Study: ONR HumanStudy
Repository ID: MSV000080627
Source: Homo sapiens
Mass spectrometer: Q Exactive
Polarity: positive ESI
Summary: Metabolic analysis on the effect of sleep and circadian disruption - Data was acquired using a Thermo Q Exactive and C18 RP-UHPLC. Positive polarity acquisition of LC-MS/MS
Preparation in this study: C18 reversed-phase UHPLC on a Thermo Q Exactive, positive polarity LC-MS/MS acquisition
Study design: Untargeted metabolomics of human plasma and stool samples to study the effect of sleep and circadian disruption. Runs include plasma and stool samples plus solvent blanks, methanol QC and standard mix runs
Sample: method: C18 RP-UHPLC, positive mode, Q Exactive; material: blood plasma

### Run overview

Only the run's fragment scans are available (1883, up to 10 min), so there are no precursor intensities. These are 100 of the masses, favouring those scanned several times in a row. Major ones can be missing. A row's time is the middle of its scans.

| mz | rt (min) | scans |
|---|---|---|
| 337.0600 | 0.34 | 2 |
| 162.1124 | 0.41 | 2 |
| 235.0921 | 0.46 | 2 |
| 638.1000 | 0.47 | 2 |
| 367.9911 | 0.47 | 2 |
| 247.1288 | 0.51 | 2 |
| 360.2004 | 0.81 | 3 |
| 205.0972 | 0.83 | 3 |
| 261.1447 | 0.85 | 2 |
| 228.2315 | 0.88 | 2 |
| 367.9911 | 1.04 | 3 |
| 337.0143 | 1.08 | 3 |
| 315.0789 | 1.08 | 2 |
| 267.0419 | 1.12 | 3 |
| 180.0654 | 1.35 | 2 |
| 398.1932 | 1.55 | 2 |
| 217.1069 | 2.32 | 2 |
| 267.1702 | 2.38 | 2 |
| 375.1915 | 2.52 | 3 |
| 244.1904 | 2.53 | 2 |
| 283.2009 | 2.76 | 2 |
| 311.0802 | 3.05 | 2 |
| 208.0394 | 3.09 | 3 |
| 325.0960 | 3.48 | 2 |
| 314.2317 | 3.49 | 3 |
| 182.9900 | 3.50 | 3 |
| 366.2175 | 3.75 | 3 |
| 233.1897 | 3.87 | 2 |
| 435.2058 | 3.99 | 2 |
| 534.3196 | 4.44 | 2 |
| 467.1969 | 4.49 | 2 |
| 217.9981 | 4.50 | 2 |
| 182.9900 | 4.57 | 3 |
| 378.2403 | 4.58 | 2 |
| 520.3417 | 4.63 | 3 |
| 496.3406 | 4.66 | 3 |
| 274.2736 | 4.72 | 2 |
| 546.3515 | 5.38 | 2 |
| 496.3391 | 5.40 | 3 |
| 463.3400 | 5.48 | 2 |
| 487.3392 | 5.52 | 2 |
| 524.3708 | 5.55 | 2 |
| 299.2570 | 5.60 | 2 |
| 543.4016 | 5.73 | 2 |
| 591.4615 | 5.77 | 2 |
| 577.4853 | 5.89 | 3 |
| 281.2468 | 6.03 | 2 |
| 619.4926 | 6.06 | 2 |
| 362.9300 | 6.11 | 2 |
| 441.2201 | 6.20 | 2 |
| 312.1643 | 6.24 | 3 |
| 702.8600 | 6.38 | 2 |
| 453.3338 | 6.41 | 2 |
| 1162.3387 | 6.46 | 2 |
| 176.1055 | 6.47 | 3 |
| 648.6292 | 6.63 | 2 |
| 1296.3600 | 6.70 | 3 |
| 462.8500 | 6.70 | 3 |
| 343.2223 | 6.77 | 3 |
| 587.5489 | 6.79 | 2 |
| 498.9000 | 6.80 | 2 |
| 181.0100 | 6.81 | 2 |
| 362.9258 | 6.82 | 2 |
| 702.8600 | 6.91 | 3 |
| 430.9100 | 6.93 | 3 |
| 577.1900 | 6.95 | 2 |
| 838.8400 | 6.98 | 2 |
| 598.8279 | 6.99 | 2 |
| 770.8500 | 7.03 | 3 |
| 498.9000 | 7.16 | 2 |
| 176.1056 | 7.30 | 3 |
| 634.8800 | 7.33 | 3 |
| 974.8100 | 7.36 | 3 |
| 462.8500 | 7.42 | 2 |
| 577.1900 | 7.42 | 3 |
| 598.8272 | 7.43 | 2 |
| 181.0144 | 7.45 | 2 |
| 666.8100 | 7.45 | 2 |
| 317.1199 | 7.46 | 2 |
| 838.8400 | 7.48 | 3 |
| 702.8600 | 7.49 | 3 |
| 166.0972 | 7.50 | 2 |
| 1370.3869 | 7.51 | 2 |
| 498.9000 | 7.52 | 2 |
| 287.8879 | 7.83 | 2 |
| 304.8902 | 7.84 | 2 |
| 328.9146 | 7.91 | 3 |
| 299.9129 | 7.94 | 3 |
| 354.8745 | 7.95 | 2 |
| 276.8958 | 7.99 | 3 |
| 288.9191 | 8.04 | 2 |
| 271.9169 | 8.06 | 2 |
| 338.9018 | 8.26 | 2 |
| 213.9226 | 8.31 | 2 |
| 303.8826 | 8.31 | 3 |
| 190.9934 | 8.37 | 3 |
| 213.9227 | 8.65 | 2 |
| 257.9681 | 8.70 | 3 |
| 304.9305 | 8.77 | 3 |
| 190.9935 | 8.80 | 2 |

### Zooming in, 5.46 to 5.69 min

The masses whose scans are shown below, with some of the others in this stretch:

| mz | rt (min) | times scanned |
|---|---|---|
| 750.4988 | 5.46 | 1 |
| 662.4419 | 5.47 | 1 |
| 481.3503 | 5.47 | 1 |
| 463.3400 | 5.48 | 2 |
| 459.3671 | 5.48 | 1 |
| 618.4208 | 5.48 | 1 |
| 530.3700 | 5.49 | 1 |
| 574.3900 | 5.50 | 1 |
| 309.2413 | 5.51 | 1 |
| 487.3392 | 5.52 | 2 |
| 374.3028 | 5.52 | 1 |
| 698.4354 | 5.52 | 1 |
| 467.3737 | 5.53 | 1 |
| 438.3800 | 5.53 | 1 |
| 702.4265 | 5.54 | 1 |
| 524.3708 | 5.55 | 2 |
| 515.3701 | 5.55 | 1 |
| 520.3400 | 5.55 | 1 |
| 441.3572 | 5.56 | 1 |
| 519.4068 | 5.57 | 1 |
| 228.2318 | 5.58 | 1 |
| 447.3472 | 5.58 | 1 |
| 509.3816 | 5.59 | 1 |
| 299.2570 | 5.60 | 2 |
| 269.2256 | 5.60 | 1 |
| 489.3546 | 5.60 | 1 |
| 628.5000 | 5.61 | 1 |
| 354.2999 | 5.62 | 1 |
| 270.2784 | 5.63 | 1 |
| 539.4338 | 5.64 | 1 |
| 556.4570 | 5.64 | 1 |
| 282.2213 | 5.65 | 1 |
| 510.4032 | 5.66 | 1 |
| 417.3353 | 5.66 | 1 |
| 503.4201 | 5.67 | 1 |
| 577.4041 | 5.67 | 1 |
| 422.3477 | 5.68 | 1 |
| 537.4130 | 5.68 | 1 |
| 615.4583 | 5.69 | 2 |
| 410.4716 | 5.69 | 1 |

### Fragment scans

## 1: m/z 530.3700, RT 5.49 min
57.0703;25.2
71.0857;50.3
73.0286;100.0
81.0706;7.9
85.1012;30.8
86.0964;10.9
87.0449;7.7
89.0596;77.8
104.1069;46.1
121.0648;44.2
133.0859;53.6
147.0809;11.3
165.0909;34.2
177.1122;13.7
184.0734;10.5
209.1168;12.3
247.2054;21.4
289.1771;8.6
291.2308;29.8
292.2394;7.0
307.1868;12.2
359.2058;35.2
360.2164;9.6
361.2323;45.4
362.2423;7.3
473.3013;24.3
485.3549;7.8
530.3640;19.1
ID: Fragments: 73.0286 C3H5O2+, 71.0857 C5H11+. The ion is C28H52NO8+. (p = 0.91)

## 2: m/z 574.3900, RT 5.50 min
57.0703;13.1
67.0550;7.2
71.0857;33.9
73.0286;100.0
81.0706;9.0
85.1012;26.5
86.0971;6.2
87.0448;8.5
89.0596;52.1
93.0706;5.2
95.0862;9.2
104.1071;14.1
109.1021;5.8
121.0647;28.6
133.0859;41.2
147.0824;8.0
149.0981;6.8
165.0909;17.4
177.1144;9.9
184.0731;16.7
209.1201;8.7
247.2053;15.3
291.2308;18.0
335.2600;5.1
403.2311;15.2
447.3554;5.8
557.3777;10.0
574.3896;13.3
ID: Peaks explained: 89.0596 C4H9O2+, 73.0286 C3H5O2+. [M+NH4]+ of C30H52O9; a weak lead is CCCCCCCCCc1ccc(OCCOCCOCCOCCOCCOCCOCCC(=O)O)cc1 or something close to it. (p = 0.52).
Candidates for C30H52O9 [M+NH4]+, with the chance of each:
CCCCCCCCCc1ccc(OCCOCCOCCOCCOCCOCCOCCC(=O)O)cc1, p=0.21
CCCCCCCCCc1ccc(OCCOCCOCCOCCOCCOCCOCCOC=O)cc1 (in silico), p=0.05
something else, p=0.74

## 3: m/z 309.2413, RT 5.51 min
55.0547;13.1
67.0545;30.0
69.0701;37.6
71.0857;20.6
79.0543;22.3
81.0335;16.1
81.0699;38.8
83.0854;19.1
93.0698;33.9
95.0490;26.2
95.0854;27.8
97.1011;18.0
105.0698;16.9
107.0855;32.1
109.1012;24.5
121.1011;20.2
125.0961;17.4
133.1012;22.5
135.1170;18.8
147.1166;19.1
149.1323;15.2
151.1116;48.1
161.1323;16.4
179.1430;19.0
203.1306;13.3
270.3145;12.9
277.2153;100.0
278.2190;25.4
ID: Neutral losses: CH4O to 277.2153. Tentatively the lipid FA 18:3;O methyl ester (C19H32O3, [M+H]+). (p = 0.62)

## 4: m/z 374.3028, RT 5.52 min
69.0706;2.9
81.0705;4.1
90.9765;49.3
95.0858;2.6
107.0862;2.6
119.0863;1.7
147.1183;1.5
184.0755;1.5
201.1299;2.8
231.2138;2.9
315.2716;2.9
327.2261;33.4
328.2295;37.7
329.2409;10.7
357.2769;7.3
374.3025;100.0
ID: Neutral losses: NH3 to 357.2769. The ion is C22H41NNaO2+. Another ion of the same compound would help confirm this. Some main peaks are unassigned, so the spectrum may be mixed.

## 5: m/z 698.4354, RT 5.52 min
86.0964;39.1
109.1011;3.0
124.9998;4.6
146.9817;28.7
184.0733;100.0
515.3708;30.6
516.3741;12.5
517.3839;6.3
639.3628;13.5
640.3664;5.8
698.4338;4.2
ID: Neutral losses: C3H9N to 639.3628. Ion formula probably C35H66NNaO9P+. A better scan would help confirm this. (p = 0.86)

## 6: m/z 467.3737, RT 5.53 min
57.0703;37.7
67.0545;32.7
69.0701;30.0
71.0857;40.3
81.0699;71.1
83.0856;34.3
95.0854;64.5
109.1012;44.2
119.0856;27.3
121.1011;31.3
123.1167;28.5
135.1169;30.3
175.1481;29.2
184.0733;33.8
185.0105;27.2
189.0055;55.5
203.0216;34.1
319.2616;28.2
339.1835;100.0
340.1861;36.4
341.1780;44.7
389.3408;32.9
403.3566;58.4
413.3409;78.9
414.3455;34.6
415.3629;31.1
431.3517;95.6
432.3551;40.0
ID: Neutral losses: 2 H2O to 431.3517, 3 H2O to 413.3409, CH2O2 + H2O to 403.3566. Low-mass fragments fit 109.1012 C8H13+, 95.0854 C7H11+, 81.0699 C6H9+, 71.0857 C5H11+, 57.0703 C4H9+. Formula: undetermined. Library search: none.

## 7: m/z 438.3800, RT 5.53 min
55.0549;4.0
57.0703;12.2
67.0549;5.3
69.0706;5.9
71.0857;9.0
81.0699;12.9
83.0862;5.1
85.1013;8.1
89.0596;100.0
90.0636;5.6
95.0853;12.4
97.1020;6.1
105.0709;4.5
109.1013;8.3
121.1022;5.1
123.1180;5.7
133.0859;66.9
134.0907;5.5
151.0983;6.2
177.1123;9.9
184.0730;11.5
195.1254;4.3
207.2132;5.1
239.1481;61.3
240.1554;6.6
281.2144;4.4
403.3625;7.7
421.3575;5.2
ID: Fragments: 239.1481 C10H23O6+, 109.1013 C8H13+, 95.0853 C7H11+, 81.0699 C6H9+, 71.0857 C5H11+, 57.0703 C4H9+. Likely formula C23H48O6 ([M+NH4]+, ion C23H52NO6+). (p = 0.86).
Candidates for C23H48O6 [M+NH4]+, with the chance of each:
2-[2-[2-[2-(2-tridecoxyethoxy)ethoxy]ethoxy]ethoxy]ethanol, CCCCCCCCCCCCCOCCOCCOCCOCCOCCO, p=0.13
CCCCCCCCCCCC(C)OCCOCCOCCOCCOCCO (in silico), p=0.08
CCCCCCCC(CCCCC)OCCOCCOCCOCCOCCO, p=0.03
something else, p=0.76

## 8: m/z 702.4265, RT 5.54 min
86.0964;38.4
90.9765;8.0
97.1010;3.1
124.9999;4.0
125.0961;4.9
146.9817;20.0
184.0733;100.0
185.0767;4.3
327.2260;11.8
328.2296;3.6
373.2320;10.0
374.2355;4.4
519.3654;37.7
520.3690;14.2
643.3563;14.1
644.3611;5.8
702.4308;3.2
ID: Neutral losses: C3H9N to 643.3563. Ion formula probably C34H66NNaO10P+. A better scan would help confirm this. (p = 0.69)

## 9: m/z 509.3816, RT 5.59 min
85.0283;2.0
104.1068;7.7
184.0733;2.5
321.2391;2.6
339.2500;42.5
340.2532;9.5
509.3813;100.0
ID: Ion formula probably C28H54NaO6+. (p = 0.50)

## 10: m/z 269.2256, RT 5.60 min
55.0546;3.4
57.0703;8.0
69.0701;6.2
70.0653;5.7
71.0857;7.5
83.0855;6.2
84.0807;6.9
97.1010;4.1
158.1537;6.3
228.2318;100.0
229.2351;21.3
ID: Low-mass fragments fit 83.0855 C6H11+, 71.0857 C5H11+, 69.0701 C5H9+, 57.0703 C4H9+. Formula: undetermined. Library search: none.

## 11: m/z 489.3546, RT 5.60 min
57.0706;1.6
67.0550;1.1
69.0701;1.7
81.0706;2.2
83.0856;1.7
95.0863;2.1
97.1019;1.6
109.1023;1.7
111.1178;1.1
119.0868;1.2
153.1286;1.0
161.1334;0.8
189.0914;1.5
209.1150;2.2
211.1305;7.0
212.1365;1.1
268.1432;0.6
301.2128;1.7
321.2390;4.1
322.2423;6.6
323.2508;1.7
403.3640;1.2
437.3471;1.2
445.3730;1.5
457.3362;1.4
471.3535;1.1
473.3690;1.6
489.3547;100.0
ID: Ion formula probably C30H49O5+. A better scan would help confirm this.

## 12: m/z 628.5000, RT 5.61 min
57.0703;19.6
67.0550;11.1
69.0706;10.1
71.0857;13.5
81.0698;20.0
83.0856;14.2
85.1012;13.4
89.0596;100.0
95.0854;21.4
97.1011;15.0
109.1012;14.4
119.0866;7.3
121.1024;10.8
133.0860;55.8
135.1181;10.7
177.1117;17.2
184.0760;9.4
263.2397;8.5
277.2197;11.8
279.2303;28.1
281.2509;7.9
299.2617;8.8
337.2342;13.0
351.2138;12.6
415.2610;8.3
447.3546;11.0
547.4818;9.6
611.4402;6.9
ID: Fragment formulas: 279.2303 C18H31O2+, 133.0860 C6H13O3+, 95.0854 C7H11+, 89.0596 C4H9O2+, 81.0698 C6H9+, 57.0703 C4H9+. [M+NH4]+ of C32H66O10; a weak lead is CCCCCCCCCCCCCCOCCOCCOCCOCCOCCOCCOCCOCCOCCO or something close to it. (p = 0.50).
Candidates for C32H66O10 [M+NH4]+, with the chance of each:
CCCCCCCCCCCCCCOCCOCCOCCOCCOCCOCCOCCOCCOCCO, p=0.40
something else, p=0.60

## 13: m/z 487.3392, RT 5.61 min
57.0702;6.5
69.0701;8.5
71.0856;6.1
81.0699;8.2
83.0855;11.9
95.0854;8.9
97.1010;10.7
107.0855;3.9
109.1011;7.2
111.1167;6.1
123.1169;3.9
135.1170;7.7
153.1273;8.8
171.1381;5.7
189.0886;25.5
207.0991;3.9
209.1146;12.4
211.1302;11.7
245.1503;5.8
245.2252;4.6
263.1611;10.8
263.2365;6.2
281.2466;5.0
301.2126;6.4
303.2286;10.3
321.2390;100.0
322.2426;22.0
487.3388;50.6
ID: Low-mass fragments fit 97.1010 C7H13+, 95.0854 C7H11+, 83.0855 C6H11+, 81.0699 C6H9+, 69.0701 C5H9+. Ranked ion formulas (unconfirmed): C28H48NaO5+, score 0.09. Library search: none.

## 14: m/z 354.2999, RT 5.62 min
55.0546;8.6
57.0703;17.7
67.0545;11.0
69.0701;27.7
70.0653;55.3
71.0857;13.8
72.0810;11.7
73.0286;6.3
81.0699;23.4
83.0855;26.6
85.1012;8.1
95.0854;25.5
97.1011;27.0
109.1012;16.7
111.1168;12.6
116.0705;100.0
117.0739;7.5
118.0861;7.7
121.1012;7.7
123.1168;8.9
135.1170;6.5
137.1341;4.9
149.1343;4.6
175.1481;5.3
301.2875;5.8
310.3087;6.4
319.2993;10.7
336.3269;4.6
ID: Fragments: 116.0705 C5H10NO2+, 97.1011 C7H13+, 70.0653 C4H8N+, 69.0701 C5H9+. [M+H]+ of C21H39NO3; a weak lead is N-Palmitoyl proline, CCCCCCCCCCCCCCCC(=O)N1CCCC1C(=O)O or something close to it. (p = 0.70)

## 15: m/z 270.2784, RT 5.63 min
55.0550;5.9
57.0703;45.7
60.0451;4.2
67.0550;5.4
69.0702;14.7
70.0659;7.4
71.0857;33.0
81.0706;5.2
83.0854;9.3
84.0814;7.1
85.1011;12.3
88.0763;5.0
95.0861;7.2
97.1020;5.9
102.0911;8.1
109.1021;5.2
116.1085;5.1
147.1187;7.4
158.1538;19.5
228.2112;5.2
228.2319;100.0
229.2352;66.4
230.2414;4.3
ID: Neutral losses: C3H6 to 228.2319. Low-mass fragments fit 85.1011 C6H13+, 83.0854 C6H11+, 71.0857 C5H11+, 69.0702 C5H9+, 57.0703 C4H9+. Formula: undetermined. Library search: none.

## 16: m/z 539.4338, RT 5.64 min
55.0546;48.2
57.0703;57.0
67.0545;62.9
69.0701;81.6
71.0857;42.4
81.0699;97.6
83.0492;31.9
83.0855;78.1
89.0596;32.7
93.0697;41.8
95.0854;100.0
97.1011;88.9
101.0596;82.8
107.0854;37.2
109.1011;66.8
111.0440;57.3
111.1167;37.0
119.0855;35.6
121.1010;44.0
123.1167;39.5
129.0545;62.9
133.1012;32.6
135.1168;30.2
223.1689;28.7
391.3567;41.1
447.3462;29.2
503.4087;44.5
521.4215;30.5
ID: Neutral losses: H2O to 521.4215. Low-mass fragments fit 97.1011 C7H13+, 95.0854 C7H11+, 83.0855 C6H11+, 81.0699 C6H9+, 69.0701 C5H9+. Formula: undetermined. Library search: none.

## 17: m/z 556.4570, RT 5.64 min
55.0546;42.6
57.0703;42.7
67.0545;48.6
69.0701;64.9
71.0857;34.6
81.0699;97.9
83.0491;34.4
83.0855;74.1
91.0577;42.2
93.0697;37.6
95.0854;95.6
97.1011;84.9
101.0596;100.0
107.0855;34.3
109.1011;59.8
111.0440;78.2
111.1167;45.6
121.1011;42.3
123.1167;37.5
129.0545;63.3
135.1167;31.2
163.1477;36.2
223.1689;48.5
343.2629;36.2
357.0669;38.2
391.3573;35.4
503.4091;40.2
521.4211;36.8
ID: Neutral losses: H2O + NH3 to 521.4211. Fragment formulas: 101.0596 C5H9O2+, 95.0854 C7H11+, 81.0699 C6H9+. Ion formula probably C32H62NO6+. (p = 0.75)

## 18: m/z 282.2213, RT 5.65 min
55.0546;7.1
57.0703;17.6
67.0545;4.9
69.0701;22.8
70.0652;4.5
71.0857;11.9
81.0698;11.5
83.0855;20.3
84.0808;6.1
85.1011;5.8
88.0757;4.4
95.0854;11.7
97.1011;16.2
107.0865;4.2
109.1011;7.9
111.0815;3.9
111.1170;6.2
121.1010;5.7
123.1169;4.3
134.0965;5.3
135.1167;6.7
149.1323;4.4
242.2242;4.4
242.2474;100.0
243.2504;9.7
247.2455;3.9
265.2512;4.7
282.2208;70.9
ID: Low-mass fragments fit 97.1011 C7H13+, 83.0855 C6H11+, 71.0857 C5H11+, 69.0701 C5H9+, 57.0703 C4H9+. Formula: undetermined. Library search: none.

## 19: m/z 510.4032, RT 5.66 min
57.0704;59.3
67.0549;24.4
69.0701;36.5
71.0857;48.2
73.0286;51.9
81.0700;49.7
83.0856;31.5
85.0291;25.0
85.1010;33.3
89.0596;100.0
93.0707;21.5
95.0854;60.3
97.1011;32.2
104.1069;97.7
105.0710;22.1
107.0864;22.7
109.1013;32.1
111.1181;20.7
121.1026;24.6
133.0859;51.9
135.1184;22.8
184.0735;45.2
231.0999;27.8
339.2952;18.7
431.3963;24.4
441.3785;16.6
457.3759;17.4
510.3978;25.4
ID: Low-mass fragments fit 104.1069 C5H14NO+, 95.0854 C7H11+, 89.0596 C4H9O2+, 73.0286 C3H5O2+, 57.0704 C4H9+. Formula: undetermined. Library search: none.

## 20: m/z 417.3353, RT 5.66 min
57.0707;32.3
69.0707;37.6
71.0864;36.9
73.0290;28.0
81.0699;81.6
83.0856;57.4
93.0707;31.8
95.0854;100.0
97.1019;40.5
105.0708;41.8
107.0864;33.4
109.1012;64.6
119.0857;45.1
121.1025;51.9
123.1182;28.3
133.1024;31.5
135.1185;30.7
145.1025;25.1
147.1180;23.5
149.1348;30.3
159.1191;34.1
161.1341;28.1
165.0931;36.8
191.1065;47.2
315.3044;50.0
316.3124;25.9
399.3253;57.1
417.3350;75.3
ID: Fragments: 399.3253 C27H43O2+, 191.1065 C12H15O2+, 109.1012 C8H13+, 95.0854 C7H11+, 83.0856 C6H11+, 81.0699 C6H9+. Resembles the [M+H-H2O]+ spectrum of 22R-hydroxycholesterol (LMST01010086) (CC(C)CCC(O)C(C)C1CCC2C3CC=C4CC(O)CCC4(C)C3CCC12C, m/z 385.3465); the precursor differs by +O2. That gives C27H45O3+. The link is tentative.

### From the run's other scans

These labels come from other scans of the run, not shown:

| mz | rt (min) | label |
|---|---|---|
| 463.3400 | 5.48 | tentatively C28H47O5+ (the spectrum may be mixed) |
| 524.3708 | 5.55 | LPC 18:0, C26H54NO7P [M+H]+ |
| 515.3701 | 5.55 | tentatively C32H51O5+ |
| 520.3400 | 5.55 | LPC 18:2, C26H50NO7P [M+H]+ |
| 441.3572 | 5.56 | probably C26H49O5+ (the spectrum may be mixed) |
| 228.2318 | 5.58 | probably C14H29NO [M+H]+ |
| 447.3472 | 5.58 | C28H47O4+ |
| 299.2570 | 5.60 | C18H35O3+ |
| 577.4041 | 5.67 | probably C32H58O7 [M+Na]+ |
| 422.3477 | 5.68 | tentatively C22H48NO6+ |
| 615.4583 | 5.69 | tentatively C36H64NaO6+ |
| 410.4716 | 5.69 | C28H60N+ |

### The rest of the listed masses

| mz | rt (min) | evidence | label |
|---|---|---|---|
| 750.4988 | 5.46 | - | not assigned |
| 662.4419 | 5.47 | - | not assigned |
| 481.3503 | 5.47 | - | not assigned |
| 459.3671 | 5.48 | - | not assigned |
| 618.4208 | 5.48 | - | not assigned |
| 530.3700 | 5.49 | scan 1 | C28H52NO8+ |
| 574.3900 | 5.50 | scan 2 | tentatively CCCCCCCCCc1ccc(OCCOCCOCCOCCOCCOCCOCCC(=O)O)cc1 or an isomer, C30H52O9 [M+NH4]+, usually a lab contaminant |
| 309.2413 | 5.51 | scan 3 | tentatively FA 18:3;O methyl ester, C19H32O3 [M+H]+ |
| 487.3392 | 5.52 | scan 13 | not assigned |
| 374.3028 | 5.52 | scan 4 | probably C22H41NNaO2+ (the spectrum may be mixed) |
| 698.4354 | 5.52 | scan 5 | tentatively C35H66NNaO9P+ |
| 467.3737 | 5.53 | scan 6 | not assigned |
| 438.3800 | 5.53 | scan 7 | probably C23H48O6 [M+NH4]+ |
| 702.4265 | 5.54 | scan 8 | tentatively C34H66NNaO10P+ |
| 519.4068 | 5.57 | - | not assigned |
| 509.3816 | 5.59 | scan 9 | tentatively C28H54NaO6+ |
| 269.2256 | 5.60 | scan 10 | not assigned |
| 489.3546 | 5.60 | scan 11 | tentatively C30H49O5+ |
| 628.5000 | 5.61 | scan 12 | tentatively CCCCCCCCCCCCCCOCCOCCOCCOCCOCCOCCOCCOCCOCCO or an isomer, C32H66O10 [M+NH4]+, usually a lab contaminant |
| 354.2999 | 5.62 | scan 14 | tentatively N-Palmitoyl proline or an isomer, C21H39NO3 [M+H]+ |
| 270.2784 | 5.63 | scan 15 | not assigned |
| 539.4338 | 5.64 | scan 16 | not assigned |
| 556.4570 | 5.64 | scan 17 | tentatively C32H62NO6+ |
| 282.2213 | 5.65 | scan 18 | not assigned |
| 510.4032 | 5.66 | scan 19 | not assigned |
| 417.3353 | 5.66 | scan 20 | C27H45O3+ |
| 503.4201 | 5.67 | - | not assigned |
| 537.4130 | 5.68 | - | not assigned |